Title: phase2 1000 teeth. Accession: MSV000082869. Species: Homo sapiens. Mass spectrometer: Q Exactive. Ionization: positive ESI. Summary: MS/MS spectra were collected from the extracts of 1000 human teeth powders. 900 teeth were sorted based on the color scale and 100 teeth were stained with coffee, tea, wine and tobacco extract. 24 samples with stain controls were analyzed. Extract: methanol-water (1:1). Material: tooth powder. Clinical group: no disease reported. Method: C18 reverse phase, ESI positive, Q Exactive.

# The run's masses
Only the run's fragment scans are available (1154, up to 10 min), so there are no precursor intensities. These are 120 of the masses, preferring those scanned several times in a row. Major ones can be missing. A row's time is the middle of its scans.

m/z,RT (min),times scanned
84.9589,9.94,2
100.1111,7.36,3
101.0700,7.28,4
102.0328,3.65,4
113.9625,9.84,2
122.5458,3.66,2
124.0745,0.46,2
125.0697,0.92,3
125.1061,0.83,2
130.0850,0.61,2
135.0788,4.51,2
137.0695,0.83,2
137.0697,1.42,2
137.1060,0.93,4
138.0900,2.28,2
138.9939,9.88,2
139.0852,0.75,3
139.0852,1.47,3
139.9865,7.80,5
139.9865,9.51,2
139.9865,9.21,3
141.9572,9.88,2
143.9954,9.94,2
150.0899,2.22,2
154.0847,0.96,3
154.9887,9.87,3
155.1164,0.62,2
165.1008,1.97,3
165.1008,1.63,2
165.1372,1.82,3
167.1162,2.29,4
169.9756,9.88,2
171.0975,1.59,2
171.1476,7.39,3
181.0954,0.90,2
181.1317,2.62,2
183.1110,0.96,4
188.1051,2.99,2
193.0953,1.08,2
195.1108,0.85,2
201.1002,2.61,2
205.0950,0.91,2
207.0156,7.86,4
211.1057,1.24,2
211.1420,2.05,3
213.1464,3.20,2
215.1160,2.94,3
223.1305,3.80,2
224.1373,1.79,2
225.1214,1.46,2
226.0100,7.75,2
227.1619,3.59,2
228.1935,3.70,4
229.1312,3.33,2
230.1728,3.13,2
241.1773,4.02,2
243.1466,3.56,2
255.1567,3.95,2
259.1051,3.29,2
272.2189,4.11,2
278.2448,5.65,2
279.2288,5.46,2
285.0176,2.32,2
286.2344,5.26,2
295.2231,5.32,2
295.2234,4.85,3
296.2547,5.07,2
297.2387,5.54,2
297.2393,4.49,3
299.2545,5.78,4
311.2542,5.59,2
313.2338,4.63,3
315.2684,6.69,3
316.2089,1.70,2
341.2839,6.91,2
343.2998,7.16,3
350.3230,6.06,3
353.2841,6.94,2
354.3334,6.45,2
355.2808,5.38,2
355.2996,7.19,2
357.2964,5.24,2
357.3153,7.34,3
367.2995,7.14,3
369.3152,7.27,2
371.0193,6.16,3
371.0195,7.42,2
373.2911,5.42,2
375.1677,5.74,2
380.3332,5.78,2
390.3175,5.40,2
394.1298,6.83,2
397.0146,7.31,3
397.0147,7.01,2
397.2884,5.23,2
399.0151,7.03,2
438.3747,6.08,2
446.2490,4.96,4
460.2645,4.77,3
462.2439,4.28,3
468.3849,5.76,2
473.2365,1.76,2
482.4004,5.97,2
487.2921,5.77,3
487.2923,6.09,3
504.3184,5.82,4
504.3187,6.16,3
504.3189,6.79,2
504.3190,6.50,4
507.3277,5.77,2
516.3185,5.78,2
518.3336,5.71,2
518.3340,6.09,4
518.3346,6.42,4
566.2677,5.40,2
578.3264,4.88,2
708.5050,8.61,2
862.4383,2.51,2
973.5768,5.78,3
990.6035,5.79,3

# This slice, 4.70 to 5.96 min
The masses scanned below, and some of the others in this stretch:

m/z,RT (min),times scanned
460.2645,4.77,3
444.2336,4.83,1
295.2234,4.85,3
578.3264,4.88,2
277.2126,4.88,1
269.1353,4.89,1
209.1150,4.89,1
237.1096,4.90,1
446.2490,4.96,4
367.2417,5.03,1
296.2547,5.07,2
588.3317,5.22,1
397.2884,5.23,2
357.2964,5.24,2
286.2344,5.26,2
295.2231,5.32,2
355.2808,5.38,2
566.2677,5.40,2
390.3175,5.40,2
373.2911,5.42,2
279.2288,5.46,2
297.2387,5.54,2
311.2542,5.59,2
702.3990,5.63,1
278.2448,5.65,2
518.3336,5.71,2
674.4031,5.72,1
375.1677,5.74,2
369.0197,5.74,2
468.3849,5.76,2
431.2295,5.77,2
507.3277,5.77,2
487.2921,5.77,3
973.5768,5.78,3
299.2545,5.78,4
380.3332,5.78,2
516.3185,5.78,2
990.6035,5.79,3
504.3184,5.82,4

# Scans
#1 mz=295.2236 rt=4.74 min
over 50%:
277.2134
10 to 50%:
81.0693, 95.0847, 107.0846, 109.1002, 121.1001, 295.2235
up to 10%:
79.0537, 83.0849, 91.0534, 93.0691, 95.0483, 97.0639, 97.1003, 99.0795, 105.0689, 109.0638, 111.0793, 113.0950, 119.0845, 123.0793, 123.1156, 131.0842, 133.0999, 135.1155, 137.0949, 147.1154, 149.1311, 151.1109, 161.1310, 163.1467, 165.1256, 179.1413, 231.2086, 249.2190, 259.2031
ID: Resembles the [M+H-2H2O]+ spectrum of FA 18:2;O3 (m/z 293.2111); the precursor differs by +H2. 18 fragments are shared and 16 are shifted. That gives C18H31O3+. Suggests two more hydrogens (a reduced form). The scaffold is a hypothesis.
Peak formulas, by exact mass: 79.0537 C6H7+; 81.0693 C6H9+; 83.0849 C6H11+; 91.0534 C7H7+; 93.0691 C7H9+; 95.0483 C6H7O+; 95.0847 C7H11+; 97.0639 C6H9O+; 97.1003 C7H13+; 99.0795 C6H11O+; 105.0689 C8H9+; 107.0846 C8H11+; 109.0638 C7H9O+; 109.1002 C8H13+; 111.0793 C7H11O+; 119.0845 C9H11+; 121.1001 C9H13+; 123.0793 C8H11O+; 123.1156 C9H15+; 131.0842 C10H11+; 133.0999 C10H13+; 135.1155 C10H15+; 137.0949 C9H13O+; 147.1154 C11H15+; 149.1311 C11H17+; 151.1109 C10H15O+; 161.1310 C12H17+; 163.1467 C12H19+; 165.1256 C11H17O+; 231.2086 C17H27+ loss of CH2O2 + H2O; 249.2190 C17H29O+ loss of CH2O2; 259.2031 C18H27O+ loss of 2 H2O; 277.2134 C18H29O2+ loss of H2O; 295.2235 C18H31O3+ (precursor)

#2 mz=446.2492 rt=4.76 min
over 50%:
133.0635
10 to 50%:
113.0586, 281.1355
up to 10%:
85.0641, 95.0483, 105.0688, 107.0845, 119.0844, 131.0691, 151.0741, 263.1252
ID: Composition C25H36NO6+; not identified further. Estimated probability 0.99.
Peak formulas, by exact mass: 113.0586 C6H9O2+; 119.0844 C9H11+; 131.0691 C6H11O3+; 133.0635 C9H9O+; 263.1252 C15H19O4+; 281.1355 C15H21O5+

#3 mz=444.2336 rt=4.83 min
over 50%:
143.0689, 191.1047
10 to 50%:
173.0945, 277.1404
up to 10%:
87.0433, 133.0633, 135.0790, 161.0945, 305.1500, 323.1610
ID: Composition C25H34NO6+; not identified further. Estimated probability 1.00. Class: Benzene and substituted derivatives.
Peak formulas, by exact mass: 87.0433 C4H7O2+; 135.0790 C9H11O+; 143.0689 C7H11O3+; 173.0945 C12H13O+; 191.1047 C12H15O2+; 277.1404 C16H21O4+

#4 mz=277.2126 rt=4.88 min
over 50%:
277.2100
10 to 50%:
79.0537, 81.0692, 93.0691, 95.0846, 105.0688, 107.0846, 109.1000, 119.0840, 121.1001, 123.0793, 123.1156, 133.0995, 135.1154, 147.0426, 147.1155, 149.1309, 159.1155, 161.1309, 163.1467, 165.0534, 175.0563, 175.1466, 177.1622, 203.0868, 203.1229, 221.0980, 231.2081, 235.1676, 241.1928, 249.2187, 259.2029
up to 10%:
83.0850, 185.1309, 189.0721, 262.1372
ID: Composition C18H29O2+; not identified further. Possibly formed in the source. Estimated probability 1.00.
Peak formulas, by exact mass: 79.0537 C6H7+; 81.0692 C6H9+; 83.0850 C6H11+; 93.0691 C7H9+; 95.0846 C7H11+; 105.0688 C8H9+; 107.0846 C8H11+; 109.1000 C8H13+; 119.0840 C9H11+; 121.1001 C9H13+; 123.0793 C8H11O+; 123.1156 C9H15+; 133.0995 C10H13+; 135.1154 C10H15+; 147.1155 C11H15+; 149.1309 C11H17+; 159.1155 C12H15+; 161.1309 C12H17+; 163.1467 C12H19+; 175.1466 C13H19+; 177.1622 C13H21+; 231.2081 C17H27+ loss of CH2O2; 235.1676 C15H23O2+ loss of C3H6; 241.1928 C18H25+ loss of 2 H2O; 249.2187 C17H29O+ loss of CO; 259.2029 C18H27O+ loss of H2O

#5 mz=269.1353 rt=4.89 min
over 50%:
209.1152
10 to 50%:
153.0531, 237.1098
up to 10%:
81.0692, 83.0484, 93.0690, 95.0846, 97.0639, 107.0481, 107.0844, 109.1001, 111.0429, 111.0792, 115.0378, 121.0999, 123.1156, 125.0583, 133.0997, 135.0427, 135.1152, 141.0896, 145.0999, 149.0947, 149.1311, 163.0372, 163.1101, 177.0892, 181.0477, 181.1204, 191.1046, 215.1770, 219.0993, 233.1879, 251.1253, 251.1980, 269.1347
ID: Composition C14H21O5+; not identified further. Estimated probability 1.00.
Peak formulas, by exact mass: 111.0429 C6H7O2+; 115.0378 C5H7O3+; 153.0531 C8H9O3+; 181.0477 C9H9O4+ loss of C5H12O; 181.1204 C11H17O2+ loss of C3H4O3; 191.1046 C12H15O2+ loss of C2H6O3; 209.1152 C12H17O3+ loss of C2H4O2; 237.1098 C13H17O4+ loss of CH4O; 269.1347 C14H21O5+ (precursor)

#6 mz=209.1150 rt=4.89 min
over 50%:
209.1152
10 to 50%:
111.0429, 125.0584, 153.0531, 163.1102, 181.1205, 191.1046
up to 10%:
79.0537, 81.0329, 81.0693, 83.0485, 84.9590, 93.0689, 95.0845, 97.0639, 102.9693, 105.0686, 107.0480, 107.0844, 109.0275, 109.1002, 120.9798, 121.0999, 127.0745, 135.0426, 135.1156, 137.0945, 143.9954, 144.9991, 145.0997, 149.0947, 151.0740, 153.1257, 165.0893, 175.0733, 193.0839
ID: Composition C12H17O3+; not identified further. Estimated probability 0.99.
Peak formulas, by exact mass: 79.0537 C6H7+; 81.0329 C5H5O+; 81.0693 C6H9+; 83.0485 C5H7O+; 93.0689 C7H9+; 95.0845 C7H11+; 97.0639 C6H9O+; 107.0480 C7H7O+; 107.0844 C8H11+; 109.0275 C6H5O2+; 109.1002 C8H13+; 111.0429 C6H7O2+ loss of C6H10O; 121.0999 C9H13+ loss of C3H4O3; 125.0584 C7H9O2+ loss of C5H8O; 127.0745 C7H11O2+ loss of C5H6O; 135.0426 C8H7O2+ loss of C4H10O; 135.1156 C10H15+ loss of C2H2O3; 137.0945 C9H13O+ loss of C3H4O2; 145.0997 C11H13+ loss of CH2O2 + H2O; 149.0947 C10H13O+ loss of C2H4O2; 151.0740 C9H11O2+ loss of C3H6O; 153.0531 C8H9O3+ loss of C4H8; 163.1102 C11H15O+ loss of CH2O2; 165.0893 C10H13O2+ loss of C2H4O; 175.0733 C11H11O2+; 181.1205 C11H17O2+ loss of CO; 191.1046 C12H15O2+ loss of H2O; 193.0839 C11H13O3+ loss of CH4; 209.1152 C12H17O3+ (precursor)

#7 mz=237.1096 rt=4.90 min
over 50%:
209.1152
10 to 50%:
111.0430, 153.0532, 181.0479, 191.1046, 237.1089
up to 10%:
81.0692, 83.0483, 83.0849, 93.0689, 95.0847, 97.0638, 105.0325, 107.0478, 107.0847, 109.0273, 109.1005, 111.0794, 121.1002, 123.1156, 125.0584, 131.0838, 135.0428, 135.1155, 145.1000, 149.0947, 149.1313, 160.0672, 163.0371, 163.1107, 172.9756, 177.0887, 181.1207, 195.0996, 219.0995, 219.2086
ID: Composition C13H17O4+; not identified further. Estimated probability 0.99.
Peak formulas, by exact mass: 81.0692 C6H9+; 83.0483 C5H7O+; 95.0847 C7H11+; 105.0325 C7H5O+; 107.0847 C8H11+; 109.1005 C8H13+; 111.0430 C6H7O2+; 121.1002 C9H13+; 125.0584 C7H9O2+; 153.0532 C8H9O3+ loss of C5H8O; 163.1107 C11H15O+ loss of C2H2O3; 181.0479 C9H9O4+ loss of C4H8; 181.1207 C11H17O2+ loss of C2O2; 191.1046 C12H15O2+ loss of CH2O2; 209.1152 C12H17O3+ loss of CO; 237.1089 C13H17O4+ (precursor)

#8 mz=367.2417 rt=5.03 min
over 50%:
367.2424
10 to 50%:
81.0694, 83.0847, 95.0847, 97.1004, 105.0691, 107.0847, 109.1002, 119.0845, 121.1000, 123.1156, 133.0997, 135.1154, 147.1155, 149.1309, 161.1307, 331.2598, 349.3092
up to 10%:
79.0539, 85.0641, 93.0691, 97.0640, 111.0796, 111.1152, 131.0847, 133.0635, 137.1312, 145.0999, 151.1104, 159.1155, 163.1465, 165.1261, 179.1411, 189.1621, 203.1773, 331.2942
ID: Composition C19H36NaO5+; not identified further. This ion alone may not settle the call. Estimated probability 0.90.
Peak formulas, by exact mass: 79.0539 C6H7+; 81.0694 C6H9+; 83.0847 C6H11+; 85.0641 C5H9O+; 93.0691 C7H9+; 95.0847 C7H11+; 97.0640 C6H9O+; 97.1004 C7H13+; 105.0691 C8H9+; 107.0847 C8H11+; 109.1002 C8H13+; 111.0796 C7H11O+; 111.1152 C8H15+; 119.0845 C9H11+; 121.1000 C9H13+; 123.1156 C9H15+; 131.0847 C10H11+; 133.0635 C9H9O+; 133.0997 C10H13+; 135.1154 C10H15+; 137.1312 C10H17+; 145.0999 C11H13+; 147.1155 C11H15+; 149.1309 C11H17+; 151.1104 C10H15O+; 159.1155 C12H15+; 161.1307 C12H17+; 163.1465 C12H19+; 165.1261 C11H17O+; 179.1411 C12H19O+; 189.1621 C14H21+; 367.2424 C19H36NaO5+ (precursor)

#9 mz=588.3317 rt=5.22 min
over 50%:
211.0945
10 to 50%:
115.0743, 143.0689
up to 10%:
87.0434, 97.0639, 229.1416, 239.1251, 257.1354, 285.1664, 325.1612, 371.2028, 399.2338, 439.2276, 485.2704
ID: Likely formula C29H46O11 ([M+NH4]+, ion C29H50NO11+). Estimated probability 0.90.
Peak formulas, by exact mass: 97.0639 C6H9O+; 115.0743 C6H11O2+; 143.0689 C7H11O3+; 211.0945 C11H15O4+; 371.2028 C19H31O7+; 485.2704 C25H41O9+

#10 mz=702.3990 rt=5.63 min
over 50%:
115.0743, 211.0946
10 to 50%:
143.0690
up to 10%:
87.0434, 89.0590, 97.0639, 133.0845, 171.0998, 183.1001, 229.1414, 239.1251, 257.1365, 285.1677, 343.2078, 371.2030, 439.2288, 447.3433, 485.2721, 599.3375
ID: Ion formula probably C35H60NO13+. Estimated probability 0.51.
Peak formulas, by exact mass: 97.0639 C6H9O+; 115.0743 C6H11O2+; 143.0690 C7H11O3+; 211.0946 C11H15O4+; 229.1414 C12H21O4+; 371.2030 C19H31O7+

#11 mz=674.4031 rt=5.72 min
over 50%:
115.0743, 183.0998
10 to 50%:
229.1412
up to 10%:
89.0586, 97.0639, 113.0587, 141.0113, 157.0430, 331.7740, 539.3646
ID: Ion formula probably C34H60NO12+. Estimated probability 0.57.
Peak formulas, by exact mass: 97.0639 C6H9O+; 113.0587 C6H9O2+; 115.0743 C6H11O2+; 183.0998 C10H15O3+; 229.1412 C12H21O4+

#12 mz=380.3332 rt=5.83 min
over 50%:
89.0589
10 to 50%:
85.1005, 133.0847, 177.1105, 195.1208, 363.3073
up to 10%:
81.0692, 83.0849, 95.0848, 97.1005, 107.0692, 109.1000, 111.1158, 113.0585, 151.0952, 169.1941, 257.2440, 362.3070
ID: [M+NH4]+ of C20H42O5; probably 3,6,9,12-Tetraoxatetracosan-1-ol, CCCCCCCCCCCCOCCOCCOCCOCCO or a near isomer. Estimated probability 0.83. Class: Organooxygen compounds.
Peak formulas, by exact mass: 85.1005 C6H13+; 107.0692 C4H11O3+; 151.0952 C6H15O4+; 195.1208 C8H19O5+; 363.3073 C20H43O5+ loss of NH3

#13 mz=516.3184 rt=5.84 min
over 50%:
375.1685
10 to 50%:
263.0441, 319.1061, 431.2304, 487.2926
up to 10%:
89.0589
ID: Ion formula probably C32H42N3O3+. This scan alone may not settle the call.

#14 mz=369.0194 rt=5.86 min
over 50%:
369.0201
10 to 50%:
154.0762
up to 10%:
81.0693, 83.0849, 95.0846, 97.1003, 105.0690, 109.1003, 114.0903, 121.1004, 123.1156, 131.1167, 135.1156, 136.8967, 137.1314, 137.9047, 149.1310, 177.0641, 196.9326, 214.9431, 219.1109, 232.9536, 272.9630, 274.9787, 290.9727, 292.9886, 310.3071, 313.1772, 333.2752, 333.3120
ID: Reads as inorganic or metal-containing ion. This scan alone may not settle the call. Estimated probability 0.66.

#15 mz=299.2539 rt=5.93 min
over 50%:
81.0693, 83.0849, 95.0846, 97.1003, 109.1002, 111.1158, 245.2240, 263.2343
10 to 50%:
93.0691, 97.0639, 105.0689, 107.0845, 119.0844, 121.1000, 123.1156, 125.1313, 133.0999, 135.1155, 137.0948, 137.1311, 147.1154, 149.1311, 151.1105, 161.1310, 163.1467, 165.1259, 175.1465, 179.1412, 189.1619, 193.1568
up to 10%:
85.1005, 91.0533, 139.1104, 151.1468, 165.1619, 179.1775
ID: Likely formula C18H34O3 ([M+H]+, ion C18H35O3+). Estimated probability 0.80.
Candidates for C18H34O3 [M+H]+, with the chance of each: FA 18:1+1O, CCCCCCCCC1OC1CCCCCCCC(=O)O 0.31; 10-Oxooctadecanoic acid, CCCCCCCCC(=O)CCCCCCCCC(=O)O 0.05; 12-Oxooctadecanoic acid, CCCCCCC(=O)CCCCCCCCCCC(=O)O 0.04; none of these 0.60
Peak formulas, by exact mass: 81.0693 C6H9+; 83.0849 C6H11+; 85.1005 C6H13+; 91.0533 C7H7+; 93.0691 C7H9+; 95.0846 C7H11+; 97.0639 C6H9O+; 97.1003 C7H13+; 105.0689 C8H9+; 107.0845 C8H11+; 109.1002 C8H13+; 111.1158 C8H15+; 119.0844 C9H11+; 121.1000 C9H13+; 123.1156 C9H15+; 125.1313 C9H17+; 133.0999 C10H13+; 135.1155 C10H15+; 137.0948 C9H13O+; 137.1311 C10H17+; 139.1104 C9H15O+; 147.1154 C11H15+; 149.1311 C11H17+; 151.1105 C10H15O+; 151.1468 C11H19+; 161.1310 C12H17+; 163.1467 C12H19+; 165.1619 C12H21+; 179.1775 C13H23+; 245.2240 C18H29+ loss of 3 H2O; 263.2343 C18H31O+ loss of 2 H2O

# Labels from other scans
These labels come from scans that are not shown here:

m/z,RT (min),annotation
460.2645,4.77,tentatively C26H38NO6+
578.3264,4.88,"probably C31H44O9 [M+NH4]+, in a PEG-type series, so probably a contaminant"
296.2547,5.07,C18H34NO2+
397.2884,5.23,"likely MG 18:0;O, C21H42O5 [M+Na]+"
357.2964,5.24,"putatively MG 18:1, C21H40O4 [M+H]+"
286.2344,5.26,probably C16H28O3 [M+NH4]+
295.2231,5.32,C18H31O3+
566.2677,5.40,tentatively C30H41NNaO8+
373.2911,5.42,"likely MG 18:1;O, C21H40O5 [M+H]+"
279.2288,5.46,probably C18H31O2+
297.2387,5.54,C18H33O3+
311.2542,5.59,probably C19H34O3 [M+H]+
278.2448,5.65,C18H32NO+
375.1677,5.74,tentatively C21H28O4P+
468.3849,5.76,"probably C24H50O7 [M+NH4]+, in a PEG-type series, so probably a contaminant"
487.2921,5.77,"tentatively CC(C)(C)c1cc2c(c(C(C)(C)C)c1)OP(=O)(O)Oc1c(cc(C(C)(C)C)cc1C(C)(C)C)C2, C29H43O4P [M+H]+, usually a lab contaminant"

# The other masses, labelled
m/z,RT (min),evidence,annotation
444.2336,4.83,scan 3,C25H34NO6+
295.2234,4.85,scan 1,C18H31O3+
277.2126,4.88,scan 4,C18H29O2+
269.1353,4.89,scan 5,C14H21O5+
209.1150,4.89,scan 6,C12H17O3+
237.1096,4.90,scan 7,C13H17O4+
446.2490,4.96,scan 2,"C25H36NO6+, in a PEG-type series, so probably a contaminant"
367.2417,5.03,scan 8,probably C19H36NaO5+
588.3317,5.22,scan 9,probably C29H46O11 [M+NH4]+
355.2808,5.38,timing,probably [M+H-H2O]+ of the molecule that gives 373.2911 (likely MG 18:1;O)
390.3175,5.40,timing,probably [M+NH4]+ of the molecule that gives 373.2911 (likely MG 18:1;O)
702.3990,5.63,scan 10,tentatively C35H60NO13+
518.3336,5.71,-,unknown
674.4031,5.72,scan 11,tentatively C34H60NO12+
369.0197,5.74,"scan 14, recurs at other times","probably an inorganic or metal-containing ion (perhaps background, or a peak's tail)"
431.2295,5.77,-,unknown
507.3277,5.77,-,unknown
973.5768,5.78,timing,"probably [2M+H]+ of the molecule that gives 487.2921 (C29H43O4P), usually a lab contaminant"
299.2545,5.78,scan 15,probably C18H34O3 [M+H]+
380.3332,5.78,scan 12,"likely 3,6,9,12-Tetraoxatetracosan-1-ol or an isomer, C20H42O5 [M+NH4]+, usually a lab contaminant"
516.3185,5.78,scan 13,tentatively C32H42N3O3+
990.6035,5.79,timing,"probably [2M+NH4]+ of the molecule that gives 487.2921 (C29H43O4P), usually a lab contaminant"
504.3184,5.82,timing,"probably [M+NH4]+ of the molecule that gives 487.2921 (C29H43O4P), usually a lab contaminant"

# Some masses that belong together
- At 5.42 min, 3 masses probably come from one molecule, likely MG 18:1;O (C21H40O5): 373.2911 [M+H]+, 390.3175 [M+NH4]+ and 355.2808 [M+H-H2O]+.
- At 5.77 min, 4 masses probably come from one molecule, tentatively CC(C)(C)c1cc2c(c(C(C)(C)C)c1)OP(=O)(O)Oc1c(cc(C(C)(C)C)cc1C(C)(C)C)C2 (C29H43O4P), usually a lab contaminant: 487.2921 [M+H]+, 504.3184 [M+NH4]+, 973.5768 [2M+H]+ and 990.6035 [2M+NH4]+.